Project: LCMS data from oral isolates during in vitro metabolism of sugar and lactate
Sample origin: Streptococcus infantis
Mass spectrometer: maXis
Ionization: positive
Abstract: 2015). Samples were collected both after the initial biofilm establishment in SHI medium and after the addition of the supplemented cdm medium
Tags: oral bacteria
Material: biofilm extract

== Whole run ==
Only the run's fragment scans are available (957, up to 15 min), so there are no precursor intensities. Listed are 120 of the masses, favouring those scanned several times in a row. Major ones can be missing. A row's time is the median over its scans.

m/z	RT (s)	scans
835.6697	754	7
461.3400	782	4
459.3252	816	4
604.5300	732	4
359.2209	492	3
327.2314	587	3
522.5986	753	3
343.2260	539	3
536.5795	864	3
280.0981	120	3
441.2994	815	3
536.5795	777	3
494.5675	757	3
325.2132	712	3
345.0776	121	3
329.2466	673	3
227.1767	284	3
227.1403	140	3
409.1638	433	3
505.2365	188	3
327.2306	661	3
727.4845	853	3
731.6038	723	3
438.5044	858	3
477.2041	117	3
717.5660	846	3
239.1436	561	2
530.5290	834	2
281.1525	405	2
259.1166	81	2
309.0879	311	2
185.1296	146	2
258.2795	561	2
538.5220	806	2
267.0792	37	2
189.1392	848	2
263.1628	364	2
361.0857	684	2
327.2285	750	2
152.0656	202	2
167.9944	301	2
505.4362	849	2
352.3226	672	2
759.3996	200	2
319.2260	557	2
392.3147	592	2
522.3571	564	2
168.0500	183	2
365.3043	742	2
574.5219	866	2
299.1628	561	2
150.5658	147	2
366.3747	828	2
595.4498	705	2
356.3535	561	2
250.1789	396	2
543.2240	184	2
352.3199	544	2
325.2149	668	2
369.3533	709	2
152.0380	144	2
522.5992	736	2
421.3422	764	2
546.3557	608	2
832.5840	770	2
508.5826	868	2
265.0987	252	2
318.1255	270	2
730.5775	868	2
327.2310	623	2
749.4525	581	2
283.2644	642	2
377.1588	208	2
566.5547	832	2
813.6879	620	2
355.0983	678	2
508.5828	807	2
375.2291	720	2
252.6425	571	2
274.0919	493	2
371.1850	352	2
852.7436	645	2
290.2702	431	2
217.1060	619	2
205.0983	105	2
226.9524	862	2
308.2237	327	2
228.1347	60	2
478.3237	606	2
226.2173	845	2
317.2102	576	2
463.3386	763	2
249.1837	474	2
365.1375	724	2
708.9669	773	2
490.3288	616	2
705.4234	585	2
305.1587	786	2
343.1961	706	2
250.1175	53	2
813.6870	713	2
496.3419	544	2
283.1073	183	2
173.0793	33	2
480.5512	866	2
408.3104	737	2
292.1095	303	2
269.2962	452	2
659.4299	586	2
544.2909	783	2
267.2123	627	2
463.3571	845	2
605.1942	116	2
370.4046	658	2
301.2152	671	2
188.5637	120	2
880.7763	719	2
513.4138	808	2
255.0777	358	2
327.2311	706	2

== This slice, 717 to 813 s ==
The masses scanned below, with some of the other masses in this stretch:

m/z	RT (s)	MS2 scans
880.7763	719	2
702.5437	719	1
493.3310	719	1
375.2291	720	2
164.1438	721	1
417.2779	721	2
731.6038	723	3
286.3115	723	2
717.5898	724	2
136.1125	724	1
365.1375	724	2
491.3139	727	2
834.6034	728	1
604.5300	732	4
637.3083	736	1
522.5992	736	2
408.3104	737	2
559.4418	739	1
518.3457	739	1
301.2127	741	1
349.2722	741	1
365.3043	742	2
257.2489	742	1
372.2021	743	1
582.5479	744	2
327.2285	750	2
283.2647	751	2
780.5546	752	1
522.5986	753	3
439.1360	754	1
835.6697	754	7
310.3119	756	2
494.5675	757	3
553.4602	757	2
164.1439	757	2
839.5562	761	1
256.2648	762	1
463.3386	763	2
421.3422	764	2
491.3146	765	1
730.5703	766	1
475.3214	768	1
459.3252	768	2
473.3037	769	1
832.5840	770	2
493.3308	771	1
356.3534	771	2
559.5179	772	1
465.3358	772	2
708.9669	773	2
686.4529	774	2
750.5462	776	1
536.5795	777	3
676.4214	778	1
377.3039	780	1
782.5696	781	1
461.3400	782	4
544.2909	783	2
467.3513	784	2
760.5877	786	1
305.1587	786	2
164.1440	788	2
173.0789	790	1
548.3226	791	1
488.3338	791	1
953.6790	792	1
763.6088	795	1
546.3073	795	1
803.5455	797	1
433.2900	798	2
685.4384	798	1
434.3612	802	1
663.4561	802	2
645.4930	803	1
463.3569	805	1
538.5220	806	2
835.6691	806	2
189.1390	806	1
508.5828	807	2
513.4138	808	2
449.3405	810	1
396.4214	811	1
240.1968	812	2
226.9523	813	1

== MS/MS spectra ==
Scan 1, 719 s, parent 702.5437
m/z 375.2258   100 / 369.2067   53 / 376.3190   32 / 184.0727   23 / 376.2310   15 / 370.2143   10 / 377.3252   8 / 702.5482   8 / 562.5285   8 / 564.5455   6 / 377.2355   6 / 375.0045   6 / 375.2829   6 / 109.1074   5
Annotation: Tentative composition C39H77NO7P+.
Fragment ions:
m/z 184.0727 C5H15NO4P+
m/z 376.3190 C24H42NO2+
m/z 562.5285 C33H73NO3P+
m/z 702.5482 C39H77NO7P+ (precursor)

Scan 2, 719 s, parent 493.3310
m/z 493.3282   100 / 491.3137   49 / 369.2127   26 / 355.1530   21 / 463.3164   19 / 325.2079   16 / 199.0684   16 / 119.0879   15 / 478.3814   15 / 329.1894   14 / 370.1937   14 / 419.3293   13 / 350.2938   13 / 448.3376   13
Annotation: Losses from the precursor: CH2O to 463.3164, C2H2O3 to 419.3293.

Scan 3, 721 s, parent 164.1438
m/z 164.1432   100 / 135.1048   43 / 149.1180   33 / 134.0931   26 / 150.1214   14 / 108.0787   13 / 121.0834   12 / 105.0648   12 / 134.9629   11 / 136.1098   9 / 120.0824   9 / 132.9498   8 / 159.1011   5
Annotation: Ion formula C11H18N+; adduct and structure open. A better scan would help confirm this.

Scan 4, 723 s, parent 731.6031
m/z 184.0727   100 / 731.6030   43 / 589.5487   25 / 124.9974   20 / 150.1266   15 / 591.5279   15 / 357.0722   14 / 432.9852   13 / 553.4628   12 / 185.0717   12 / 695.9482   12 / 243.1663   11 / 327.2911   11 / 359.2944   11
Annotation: Tentative composition C41H84N2O6P+. A better scan would help confirm this. Confidence 0.78.
Fragment ions:
m/z 124.9974 C4HN2O3+
m/z 150.1266 C10H16N+
m/z 184.0727 C5H15NO4P+
m/z 359.2944 C24H39O2+
m/z 731.6030 C41H84N2O6P+ (precursor)

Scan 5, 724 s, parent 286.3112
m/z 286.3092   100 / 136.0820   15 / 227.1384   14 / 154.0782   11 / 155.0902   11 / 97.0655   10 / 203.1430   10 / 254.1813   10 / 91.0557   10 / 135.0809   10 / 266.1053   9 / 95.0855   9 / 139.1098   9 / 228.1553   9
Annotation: Tentative composition C18H40NO+. A better scan would help confirm this.

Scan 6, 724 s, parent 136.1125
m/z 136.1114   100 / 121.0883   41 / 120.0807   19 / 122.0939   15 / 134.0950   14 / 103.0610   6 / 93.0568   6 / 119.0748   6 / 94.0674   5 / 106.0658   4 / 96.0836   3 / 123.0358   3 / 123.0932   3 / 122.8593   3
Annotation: Ion formula C9H14N+; adduct and structure open. A better scan would help confirm this. Confidence 0.98.
Fragment ions:
m/z 106.0658 C7H8N+ (C2H6 lost)
m/z 120.0807 C8H10N+ (CH4 lost)
m/z 136.1114 C9H14N+ (precursor)

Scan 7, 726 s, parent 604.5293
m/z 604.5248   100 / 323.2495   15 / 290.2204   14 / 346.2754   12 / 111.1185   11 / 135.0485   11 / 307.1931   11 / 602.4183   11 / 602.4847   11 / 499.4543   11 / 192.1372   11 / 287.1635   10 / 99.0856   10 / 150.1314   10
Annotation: Ion formula C36H71NNaO4+; adduct and structure open. This ion alone may not settle the call.

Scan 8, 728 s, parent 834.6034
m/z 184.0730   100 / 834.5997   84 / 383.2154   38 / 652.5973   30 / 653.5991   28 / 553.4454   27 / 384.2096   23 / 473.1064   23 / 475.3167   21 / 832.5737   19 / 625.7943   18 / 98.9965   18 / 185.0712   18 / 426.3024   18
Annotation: A weak lead: PC 40:6, C48H84NO8P, [M+H]+. Confidence 0.57.
Fragment ions:
m/z 184.0730 C5H15NO4P+
m/z 475.3167 C25H48O6P+
m/z 834.5997 C48H85NO8P+ (precursor)

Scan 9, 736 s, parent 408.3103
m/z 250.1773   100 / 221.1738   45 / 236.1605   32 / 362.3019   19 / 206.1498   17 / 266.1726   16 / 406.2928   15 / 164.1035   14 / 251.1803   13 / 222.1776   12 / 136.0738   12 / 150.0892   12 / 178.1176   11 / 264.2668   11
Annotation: Losses from the precursor: CH2O2 to 362.3019.

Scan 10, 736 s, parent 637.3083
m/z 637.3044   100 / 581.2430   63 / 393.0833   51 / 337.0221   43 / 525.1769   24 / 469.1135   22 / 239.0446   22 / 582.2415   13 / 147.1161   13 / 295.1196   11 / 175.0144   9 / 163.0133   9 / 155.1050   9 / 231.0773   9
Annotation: Ion C33H51O8P2+, likely [M+H]+ of C33H50O8P2; structure open. A better scan would help confirm this. Confidence 0.72.
Possible structures for C33H50O8P2 [M+H]+ (probability):
0.35 CC(C)(C)c1ccc(OP2(=O)OCC3(CO2)COP(=O)(Oc2ccc(C(C)(C)C)cc2C(C)(C)C)OC3)c(C(C)(C)C)c1
0.65 none of these
Fragment ions:
m/z 147.1161 C11H15+
m/z 155.1050 C9H15O2+
m/z 163.0133 C5H8O4P+
m/z 175.0144 C6H8O4P+
m/z 393.0833 C15H23O8P2+
m/z 469.1135 C21H27O8P2+
m/z 525.1769 C25H35O8P2+
m/z 581.2430 C29H43O8P2+ (C4H8 lost)
m/z 637.3044 C33H51O8P2+ (precursor)

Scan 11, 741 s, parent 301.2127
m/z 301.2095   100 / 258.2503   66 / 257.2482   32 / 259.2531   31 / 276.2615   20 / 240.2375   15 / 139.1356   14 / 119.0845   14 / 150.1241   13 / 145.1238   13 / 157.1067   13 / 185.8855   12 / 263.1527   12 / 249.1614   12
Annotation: By mass alone: 145.1238 C8H17O2+.

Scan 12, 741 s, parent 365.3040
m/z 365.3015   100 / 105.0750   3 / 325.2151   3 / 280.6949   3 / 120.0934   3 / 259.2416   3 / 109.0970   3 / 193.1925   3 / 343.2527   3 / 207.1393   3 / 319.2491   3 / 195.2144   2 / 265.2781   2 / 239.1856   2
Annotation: Tentative composition C21H42NaO3+. This ion alone may not settle the call.

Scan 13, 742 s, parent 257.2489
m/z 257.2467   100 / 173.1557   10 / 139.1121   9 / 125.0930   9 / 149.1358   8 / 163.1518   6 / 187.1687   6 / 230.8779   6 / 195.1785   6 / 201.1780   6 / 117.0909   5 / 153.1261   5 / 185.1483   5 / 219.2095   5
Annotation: Ion formula C16H33O2+; adduct and structure open.

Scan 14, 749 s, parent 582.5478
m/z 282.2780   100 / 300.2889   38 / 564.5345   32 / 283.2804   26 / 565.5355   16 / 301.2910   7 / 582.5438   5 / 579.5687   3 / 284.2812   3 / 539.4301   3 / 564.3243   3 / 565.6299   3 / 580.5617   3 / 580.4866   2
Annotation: Ion C36H72NO4+, likely [M+H]+ of C36H71NO4; structure open. Confidence 0.95.
Fragment ions:
m/z 282.2780 C18H36NO+
m/z 300.2889 C18H38NO2+
m/z 564.5345 C36H70NO3+ (H2O lost)
m/z 582.5438 C36H72NO4+ (precursor)

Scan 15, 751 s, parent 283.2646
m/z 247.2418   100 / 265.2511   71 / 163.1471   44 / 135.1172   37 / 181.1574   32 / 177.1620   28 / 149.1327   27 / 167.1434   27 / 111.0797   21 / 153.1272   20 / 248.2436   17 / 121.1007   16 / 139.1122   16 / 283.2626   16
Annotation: Ion formula C18H35O2+; adduct and structure open. Confidence 1.00.
Fragment ions:
m/z 111.0797 C7H11O+
m/z 121.1007 C9H13+
m/z 135.1172 C10H15+
m/z 139.1122 C9H15O+
m/z 149.1327 C11H17+
m/z 153.1272 C10H17O+
m/z 167.1434 C11H19O+
m/z 181.1574 C12H21O+
m/z 247.2418 C18H31+ (2 H2O lost)
m/z 265.2511 C18H33O+ (H2O lost)
m/z 283.2626 C18H35O2+ (precursor)

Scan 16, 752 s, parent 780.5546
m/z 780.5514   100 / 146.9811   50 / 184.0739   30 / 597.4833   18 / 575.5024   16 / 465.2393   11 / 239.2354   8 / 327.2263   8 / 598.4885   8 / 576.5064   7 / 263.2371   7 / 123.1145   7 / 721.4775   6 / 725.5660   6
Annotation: Tentative composition C44H79NO8P+. Confidence 0.74. Likely class: Glycerophospholipids.
Fragment ions:
m/z 239.2354 C16H31O+
m/z 263.2371 C18H31O+
m/z 465.2393 C25H38O6P+
m/z 575.5024 C37H67O4+
m/z 721.4775 C41H70O8P+ (C3H9N lost)
m/z 780.5514 C44H79NO8P+ (precursor)

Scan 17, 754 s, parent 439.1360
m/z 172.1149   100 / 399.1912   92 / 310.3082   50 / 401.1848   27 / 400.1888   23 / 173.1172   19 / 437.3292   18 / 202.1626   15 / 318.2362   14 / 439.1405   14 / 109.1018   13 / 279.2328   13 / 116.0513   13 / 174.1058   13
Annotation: By mass alone: 109.1018 C8H13+.

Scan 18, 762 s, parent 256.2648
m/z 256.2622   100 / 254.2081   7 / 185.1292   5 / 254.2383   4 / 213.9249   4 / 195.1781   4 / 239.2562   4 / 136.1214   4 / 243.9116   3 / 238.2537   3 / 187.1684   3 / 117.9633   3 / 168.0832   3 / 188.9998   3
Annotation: Ion formula C16H34NO+; adduct and structure open. A better scan would help confirm this.

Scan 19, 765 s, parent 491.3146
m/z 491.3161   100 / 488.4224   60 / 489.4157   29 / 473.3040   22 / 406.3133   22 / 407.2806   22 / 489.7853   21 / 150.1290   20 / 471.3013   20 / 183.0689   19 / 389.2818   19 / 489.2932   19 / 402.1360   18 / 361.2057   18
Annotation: Losses from the precursor: H2O to 473.3040, HF to 471.3013. By mass alone: 150.1290 C10H16N+.

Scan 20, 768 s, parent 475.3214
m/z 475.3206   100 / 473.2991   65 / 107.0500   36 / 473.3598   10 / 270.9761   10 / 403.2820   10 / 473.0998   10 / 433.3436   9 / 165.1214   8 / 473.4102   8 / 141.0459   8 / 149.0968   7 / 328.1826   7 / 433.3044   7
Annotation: Losses from the precursor: C2H2O to 433.3044. By mass alone: 165.1214 C6H17N2O3+.

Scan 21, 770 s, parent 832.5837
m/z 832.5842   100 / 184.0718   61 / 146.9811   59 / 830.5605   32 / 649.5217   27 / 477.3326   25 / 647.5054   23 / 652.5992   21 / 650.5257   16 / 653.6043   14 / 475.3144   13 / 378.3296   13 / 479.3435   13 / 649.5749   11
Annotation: A weak lead: PC 40:7, C48H82NO8P, [M+H]+. A better scan would help confirm this. Confidence 0.66.
Fragment ions:
m/z 184.0718 C5H15NO4P+
m/z 475.3144 C25H48O6P+
m/z 832.5842 C48H83NO8P+ (precursor)

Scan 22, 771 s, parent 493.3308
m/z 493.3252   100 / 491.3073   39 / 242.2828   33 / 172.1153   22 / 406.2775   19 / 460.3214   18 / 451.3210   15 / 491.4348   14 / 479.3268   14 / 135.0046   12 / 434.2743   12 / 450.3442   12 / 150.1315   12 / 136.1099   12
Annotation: Losses from the precursor: C2H2O to 451.3210.

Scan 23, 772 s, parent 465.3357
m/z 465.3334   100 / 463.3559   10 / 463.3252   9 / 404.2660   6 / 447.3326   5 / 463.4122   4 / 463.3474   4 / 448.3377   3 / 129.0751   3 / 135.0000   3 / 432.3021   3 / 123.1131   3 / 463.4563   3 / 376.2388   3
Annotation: Not annotated.

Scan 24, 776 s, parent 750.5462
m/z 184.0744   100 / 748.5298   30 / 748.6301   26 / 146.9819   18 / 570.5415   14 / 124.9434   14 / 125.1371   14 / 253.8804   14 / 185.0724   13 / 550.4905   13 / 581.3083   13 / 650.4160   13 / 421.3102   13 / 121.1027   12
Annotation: Tentative composition C43H77NO7P+.
Fragment ions:
m/z 121.1027 C9H13+
m/z 146.9819 C4H4O4P+
m/z 650.4160 C36H61NO7P+

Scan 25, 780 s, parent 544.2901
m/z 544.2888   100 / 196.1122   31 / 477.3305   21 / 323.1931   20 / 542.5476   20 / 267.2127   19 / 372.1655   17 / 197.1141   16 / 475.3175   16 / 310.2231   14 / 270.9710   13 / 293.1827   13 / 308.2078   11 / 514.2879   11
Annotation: Not annotated.

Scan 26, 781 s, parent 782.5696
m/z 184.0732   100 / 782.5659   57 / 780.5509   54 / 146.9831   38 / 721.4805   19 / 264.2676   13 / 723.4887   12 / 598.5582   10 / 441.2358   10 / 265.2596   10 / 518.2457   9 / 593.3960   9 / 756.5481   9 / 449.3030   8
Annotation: Tentative composition C42H82NNaO8P+. This ion alone may not settle the call. Confidence 0.80.
Fragment ions:
m/z 441.2358 C21H39NaO6P+
m/z 723.4887 C39H73NaO8P+ (C3H9N lost)
m/z 782.5659 C42H82NNaO8P+ (precursor)

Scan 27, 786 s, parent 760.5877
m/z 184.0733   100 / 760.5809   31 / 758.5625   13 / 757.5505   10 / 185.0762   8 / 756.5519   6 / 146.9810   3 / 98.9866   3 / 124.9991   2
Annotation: Ion C42H83NO8P+, likely [M+H]+ of C42H82NO8P; structure open. Confidence 0.93. Likely class: Glycerophospholipids.

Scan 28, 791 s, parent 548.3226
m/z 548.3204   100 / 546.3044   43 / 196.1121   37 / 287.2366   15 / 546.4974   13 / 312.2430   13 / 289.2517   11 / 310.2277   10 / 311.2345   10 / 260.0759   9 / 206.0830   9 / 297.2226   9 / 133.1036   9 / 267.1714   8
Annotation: Formula candidates: C30H46NO8+ 0.24.

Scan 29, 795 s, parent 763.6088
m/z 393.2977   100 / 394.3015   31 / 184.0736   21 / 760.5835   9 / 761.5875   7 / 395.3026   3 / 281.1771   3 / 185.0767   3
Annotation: Ion formula C44H84NaO8+; adduct and structure open. Confidence 0.99. Likely class: Fatty Acyls.

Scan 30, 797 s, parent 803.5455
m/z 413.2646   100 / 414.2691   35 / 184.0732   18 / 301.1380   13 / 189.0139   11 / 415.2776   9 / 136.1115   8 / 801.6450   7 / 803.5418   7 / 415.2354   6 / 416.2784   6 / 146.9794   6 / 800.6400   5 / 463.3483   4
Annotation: Ion formula C48H76NaO8+; adduct and structure open. Confidence 0.95.
Fragment ions:
m/z 189.0139 C8H6NaO4+
m/z 301.1380 C16H22NaO4+
m/z 415.2776 C24H40NaO4+
m/z 463.3483 C30H48NaO2+
m/z 803.5418 C48H76NaO8+ (precursor)

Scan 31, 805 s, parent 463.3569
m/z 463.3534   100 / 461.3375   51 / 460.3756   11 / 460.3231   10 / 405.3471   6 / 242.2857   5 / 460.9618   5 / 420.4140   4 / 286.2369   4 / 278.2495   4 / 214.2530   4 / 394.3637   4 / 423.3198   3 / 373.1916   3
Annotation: Formula candidates: C27H47N2O4+ 0.10.

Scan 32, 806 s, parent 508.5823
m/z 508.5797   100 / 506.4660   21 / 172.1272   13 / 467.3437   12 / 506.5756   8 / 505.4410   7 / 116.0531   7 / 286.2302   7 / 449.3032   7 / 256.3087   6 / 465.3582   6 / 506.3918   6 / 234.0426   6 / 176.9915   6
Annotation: Unknown.

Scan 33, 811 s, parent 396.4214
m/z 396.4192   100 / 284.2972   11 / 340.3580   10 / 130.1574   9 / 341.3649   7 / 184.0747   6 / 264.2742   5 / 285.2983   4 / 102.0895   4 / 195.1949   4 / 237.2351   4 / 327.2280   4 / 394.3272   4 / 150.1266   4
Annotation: Losses from the precursor: C4H8 to 340.3580. By mass alone: 130.1574 C8H20N+. Formula candidates: C26H54NO+ 0.45.

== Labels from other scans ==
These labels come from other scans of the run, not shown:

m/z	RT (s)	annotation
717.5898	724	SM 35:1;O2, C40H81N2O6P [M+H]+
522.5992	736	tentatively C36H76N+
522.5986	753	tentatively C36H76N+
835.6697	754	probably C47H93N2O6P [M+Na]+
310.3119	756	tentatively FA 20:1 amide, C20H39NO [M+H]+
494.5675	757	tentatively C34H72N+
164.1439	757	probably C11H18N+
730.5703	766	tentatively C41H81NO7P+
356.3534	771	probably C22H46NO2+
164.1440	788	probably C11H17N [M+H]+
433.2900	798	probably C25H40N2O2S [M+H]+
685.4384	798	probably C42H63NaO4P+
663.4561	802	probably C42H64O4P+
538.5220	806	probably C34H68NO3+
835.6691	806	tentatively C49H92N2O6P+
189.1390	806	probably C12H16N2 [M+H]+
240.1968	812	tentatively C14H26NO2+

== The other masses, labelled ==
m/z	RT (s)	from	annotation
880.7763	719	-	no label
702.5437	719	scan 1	tentatively C39H77NO7P+
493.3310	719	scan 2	no label
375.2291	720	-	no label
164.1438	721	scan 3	probably C11H18N+
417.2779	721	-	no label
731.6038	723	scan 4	tentatively C41H84N2O6P+
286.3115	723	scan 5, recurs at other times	tentatively C18H40NO+ (perhaps background, or a peak's tail)
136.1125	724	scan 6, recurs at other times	probably C9H14N+ (perhaps background, or a peak's tail)
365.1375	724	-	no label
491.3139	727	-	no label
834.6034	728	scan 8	tentatively PC 40:6, C48H84NO8P [M+H]+
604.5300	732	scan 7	probably C36H71NNaO4+
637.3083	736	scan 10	probably C33H50O8P2 [M+H]+
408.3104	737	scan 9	no label
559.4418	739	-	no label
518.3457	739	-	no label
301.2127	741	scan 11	no label
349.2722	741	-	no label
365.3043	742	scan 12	tentatively C21H42NaO3+
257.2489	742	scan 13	probably C16H33O2+
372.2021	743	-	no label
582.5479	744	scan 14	probably C36H71NO4 [M+H]+
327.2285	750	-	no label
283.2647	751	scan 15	C18H35O2+
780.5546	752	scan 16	tentatively C44H79NO8P+
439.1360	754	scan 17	no label
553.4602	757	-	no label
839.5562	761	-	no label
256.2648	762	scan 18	probably C16H34NO+
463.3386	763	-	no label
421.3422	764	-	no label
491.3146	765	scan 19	no label
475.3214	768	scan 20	no label
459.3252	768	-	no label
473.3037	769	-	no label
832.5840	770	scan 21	tentatively PC 40:7, C48H82NO8P [M+H]+
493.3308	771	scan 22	no label
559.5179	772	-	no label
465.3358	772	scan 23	no label
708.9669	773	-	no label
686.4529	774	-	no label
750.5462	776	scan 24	tentatively C43H77NO7P+
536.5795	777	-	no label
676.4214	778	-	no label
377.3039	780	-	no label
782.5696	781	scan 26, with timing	probably [M+Na]+ of the molecule that gives 760.5877 (C42H82NO8P)
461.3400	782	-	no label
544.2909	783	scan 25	no label
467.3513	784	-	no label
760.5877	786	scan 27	probably C42H82NO8P [M+H]+
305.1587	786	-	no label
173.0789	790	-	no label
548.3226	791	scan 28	no label
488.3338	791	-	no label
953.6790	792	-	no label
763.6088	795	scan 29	C44H84NaO8+
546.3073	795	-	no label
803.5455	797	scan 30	C48H76NaO8+
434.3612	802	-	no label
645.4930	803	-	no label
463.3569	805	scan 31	no label
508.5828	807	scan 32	no label
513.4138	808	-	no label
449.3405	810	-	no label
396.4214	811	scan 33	no label
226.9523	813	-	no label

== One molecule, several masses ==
- At 786 s, 2 masses probably come from one molecule, C42H82NO8P: 760.5877 [M+H]+ and 782.5696 [M+Na]+.